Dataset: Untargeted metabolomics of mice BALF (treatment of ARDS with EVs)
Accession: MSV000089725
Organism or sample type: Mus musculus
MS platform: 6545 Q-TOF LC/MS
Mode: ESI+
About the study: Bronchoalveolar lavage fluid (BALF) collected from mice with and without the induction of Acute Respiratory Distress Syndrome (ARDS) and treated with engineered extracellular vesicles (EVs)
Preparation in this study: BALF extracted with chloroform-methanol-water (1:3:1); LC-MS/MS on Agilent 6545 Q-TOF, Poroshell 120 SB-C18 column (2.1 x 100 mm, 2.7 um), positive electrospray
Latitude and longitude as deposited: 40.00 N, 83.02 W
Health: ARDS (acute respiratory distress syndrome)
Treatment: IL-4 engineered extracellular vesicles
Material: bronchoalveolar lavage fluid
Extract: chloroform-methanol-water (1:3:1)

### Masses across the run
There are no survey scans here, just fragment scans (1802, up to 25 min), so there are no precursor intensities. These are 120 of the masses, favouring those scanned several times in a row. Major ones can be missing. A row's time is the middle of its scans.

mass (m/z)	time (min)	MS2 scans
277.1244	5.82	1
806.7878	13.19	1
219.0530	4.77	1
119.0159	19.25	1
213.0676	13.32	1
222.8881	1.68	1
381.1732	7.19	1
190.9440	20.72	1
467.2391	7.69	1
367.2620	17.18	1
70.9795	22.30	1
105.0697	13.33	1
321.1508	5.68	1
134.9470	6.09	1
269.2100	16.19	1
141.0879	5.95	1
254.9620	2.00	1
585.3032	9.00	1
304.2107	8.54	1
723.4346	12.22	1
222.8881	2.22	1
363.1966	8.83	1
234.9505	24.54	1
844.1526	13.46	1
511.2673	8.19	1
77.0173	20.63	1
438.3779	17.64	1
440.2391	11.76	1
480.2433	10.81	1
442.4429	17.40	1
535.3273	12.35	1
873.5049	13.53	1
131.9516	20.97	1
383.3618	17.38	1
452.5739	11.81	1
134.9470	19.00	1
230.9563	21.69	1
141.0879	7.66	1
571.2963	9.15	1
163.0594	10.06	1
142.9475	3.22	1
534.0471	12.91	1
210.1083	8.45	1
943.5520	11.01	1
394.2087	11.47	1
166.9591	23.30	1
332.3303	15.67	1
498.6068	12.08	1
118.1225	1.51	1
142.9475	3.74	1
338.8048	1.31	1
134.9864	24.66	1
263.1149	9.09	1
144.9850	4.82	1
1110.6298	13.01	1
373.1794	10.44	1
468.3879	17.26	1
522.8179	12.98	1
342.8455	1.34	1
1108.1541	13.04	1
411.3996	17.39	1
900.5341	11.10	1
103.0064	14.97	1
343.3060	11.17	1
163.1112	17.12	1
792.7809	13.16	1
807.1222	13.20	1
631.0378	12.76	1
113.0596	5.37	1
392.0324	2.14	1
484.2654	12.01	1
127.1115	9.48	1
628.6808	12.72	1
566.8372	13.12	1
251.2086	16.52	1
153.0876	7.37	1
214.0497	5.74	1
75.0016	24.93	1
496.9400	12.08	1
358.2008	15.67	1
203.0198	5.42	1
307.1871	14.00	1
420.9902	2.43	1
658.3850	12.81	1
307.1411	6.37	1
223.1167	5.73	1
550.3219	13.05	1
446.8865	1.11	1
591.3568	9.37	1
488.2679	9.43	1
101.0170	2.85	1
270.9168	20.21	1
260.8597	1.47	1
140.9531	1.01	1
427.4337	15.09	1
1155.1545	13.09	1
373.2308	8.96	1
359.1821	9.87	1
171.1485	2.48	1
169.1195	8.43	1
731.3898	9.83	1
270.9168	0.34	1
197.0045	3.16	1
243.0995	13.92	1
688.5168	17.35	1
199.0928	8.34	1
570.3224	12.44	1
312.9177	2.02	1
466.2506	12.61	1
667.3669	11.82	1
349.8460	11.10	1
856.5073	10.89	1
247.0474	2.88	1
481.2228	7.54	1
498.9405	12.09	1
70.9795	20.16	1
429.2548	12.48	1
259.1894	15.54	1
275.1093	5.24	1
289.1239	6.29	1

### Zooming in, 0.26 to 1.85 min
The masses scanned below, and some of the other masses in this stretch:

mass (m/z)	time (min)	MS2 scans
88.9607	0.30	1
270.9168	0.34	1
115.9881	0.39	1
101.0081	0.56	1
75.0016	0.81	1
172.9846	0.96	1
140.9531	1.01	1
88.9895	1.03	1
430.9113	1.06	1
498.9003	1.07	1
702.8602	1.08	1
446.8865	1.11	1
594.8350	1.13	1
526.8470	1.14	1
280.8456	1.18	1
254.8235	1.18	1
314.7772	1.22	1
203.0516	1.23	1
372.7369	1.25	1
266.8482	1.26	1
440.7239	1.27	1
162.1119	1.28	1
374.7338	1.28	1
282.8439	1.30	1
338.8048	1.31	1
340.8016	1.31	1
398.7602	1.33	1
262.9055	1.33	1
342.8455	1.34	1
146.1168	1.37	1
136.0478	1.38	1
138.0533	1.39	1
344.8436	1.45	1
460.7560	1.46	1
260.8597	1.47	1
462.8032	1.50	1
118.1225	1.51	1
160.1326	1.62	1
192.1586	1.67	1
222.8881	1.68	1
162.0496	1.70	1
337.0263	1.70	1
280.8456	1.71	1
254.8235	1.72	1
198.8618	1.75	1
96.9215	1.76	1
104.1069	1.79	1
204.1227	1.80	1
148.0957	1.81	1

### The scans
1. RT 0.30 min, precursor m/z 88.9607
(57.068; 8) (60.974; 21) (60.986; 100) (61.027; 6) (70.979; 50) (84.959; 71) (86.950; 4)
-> Likely inorganic or metal-containing ion. Confidence 0.80.

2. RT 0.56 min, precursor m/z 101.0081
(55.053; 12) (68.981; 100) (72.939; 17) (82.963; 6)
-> Likely inorganic or metal-containing ion. Confidence 0.80.

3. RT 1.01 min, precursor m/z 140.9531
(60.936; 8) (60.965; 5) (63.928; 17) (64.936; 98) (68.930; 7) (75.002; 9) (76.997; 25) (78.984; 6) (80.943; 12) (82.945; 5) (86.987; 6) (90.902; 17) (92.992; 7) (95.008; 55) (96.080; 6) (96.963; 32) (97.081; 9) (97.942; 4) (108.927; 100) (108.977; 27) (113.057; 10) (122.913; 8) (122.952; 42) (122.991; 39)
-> Likely inorganic or metal-containing ion. Confidence 0.80.

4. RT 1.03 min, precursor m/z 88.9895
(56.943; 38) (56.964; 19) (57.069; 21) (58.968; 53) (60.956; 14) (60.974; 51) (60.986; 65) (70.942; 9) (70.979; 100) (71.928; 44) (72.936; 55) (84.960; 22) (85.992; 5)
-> Likely inorganic or metal-containing ion. Confidence 0.80.

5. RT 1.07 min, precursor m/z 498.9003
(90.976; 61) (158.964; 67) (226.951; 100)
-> Likely salt cluster ion. Confidence 0.96.

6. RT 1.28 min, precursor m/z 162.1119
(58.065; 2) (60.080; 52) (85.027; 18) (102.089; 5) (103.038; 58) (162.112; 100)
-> Fragment formulas: 103.038 C4H7O3+, 85.027 C4H5O2+, 60.080 C3H10N+. The ion is C7H16NO3+. Confidence 1.00.

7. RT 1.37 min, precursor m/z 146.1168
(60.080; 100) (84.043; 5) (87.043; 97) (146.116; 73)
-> Assigned product ions: 87.043 C4H7O2+, 84.043 C4H6NO+, 60.080 C3H10N+. The ion is C7H16NO2+. Confidence 1.00.

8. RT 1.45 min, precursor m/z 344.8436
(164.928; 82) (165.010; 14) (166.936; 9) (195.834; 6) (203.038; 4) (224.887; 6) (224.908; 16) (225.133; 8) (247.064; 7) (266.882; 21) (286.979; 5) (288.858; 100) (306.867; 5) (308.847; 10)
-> Likely inorganic or metal-containing ion. Confidence 0.65.

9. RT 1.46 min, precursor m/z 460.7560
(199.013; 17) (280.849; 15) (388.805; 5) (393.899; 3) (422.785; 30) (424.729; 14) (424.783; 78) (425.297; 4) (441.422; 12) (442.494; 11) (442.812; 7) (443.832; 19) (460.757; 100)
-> Likely inorganic or metal-containing ion. Confidence 0.65.

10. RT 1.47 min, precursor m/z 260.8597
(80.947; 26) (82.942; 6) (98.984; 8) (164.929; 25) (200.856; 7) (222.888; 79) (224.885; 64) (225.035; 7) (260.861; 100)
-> Likely inorganic or metal-containing ion. Confidence 0.80.

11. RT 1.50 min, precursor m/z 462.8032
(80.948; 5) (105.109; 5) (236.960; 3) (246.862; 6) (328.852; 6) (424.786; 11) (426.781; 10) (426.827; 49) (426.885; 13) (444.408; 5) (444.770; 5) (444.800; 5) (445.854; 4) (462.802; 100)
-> Likely inorganic or metal-containing ion. Confidence 0.65.

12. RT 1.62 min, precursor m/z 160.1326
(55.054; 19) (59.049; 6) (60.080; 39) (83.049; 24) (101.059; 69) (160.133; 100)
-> Assigned product ions: 101.059 C5H9O2+, 83.049 C5H7O+, 60.080 C3H10N+, 59.049 C3H7O+, 55.054 C4H7+. The ion is C8H18NO2+. Confidence 1.00.

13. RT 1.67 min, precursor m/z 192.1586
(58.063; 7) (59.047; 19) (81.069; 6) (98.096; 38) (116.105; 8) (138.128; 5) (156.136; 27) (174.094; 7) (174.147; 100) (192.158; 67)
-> The ion is C9H22NO3+. Another ion of the same compound would help confirm this. Confidence 0.97.

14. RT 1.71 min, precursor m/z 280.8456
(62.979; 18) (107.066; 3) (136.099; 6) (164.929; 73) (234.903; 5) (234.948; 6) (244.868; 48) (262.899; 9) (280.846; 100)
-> Likely inorganic or metal-containing ion. Confidence 0.80.

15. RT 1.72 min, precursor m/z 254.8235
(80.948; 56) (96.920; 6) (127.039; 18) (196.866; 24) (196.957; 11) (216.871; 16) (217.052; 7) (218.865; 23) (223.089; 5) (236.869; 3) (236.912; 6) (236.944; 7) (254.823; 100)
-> Likely inorganic or metal-containing ion. Confidence 0.65.

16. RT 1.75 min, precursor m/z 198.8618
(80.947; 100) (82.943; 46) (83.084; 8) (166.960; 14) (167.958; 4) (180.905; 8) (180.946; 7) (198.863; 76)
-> Likely inorganic or metal-containing ion. A better scan would help confirm this. Confidence 0.77.

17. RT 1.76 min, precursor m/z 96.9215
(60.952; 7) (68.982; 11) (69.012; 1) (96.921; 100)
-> Likely inorganic or metal-containing ion. A better scan would help confirm this. Confidence 0.75.

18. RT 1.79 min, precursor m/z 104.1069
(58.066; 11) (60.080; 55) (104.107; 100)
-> Fragments: 60.080 C3H10N+, 58.066 C3H8N+. The ion is C5H14NO+. Confidence 1.00. Class: Organonitrogen compounds.

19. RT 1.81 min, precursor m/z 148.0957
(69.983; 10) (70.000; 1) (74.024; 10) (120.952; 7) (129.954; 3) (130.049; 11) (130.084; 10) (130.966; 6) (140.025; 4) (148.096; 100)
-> Neutral losses: H2O to 130.084. Tentative composition C6H14NO3+.

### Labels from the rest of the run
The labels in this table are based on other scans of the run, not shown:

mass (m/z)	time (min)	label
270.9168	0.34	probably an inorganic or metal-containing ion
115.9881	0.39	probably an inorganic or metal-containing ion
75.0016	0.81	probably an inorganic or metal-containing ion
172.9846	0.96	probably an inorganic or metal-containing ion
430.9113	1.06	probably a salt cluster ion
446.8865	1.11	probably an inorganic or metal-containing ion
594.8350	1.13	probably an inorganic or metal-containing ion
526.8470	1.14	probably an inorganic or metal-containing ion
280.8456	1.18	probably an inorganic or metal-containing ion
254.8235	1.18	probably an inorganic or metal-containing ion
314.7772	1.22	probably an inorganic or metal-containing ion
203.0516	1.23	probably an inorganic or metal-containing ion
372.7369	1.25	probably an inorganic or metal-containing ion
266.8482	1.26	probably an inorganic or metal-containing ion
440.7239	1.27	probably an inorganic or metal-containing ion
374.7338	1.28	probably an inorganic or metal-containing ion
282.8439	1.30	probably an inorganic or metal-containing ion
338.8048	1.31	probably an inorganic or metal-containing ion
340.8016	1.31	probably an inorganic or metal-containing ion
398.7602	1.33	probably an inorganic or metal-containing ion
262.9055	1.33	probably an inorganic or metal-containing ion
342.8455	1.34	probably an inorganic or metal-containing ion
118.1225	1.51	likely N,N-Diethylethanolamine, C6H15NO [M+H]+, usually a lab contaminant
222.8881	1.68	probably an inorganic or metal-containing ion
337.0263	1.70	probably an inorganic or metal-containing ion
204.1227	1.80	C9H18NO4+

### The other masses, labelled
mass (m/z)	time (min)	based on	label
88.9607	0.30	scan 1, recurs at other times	probably an inorganic or metal-containing ion (perhaps background, or a peak's tail)
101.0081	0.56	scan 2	probably an inorganic or metal-containing ion
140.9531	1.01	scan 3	probably an inorganic or metal-containing ion
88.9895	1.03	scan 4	probably an inorganic or metal-containing ion
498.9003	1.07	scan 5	probably a salt cluster ion
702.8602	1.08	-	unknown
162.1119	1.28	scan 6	C7H16NO3+
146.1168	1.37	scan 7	C7H16NO2+
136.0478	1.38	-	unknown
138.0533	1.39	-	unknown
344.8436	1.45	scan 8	probably an inorganic or metal-containing ion
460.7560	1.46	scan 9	probably an inorganic or metal-containing ion
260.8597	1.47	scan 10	probably an inorganic or metal-containing ion
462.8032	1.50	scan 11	probably an inorganic or metal-containing ion
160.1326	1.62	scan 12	C8H18NO2+
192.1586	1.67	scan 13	probably C9H22NO3+
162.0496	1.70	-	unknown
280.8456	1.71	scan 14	probably an inorganic or metal-containing ion
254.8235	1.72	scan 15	probably an inorganic or metal-containing ion
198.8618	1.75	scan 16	probably an inorganic or metal-containing ion
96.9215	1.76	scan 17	probably an inorganic or metal-containing ion
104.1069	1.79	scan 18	C5H14NO+
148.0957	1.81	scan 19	tentatively C6H14NO3+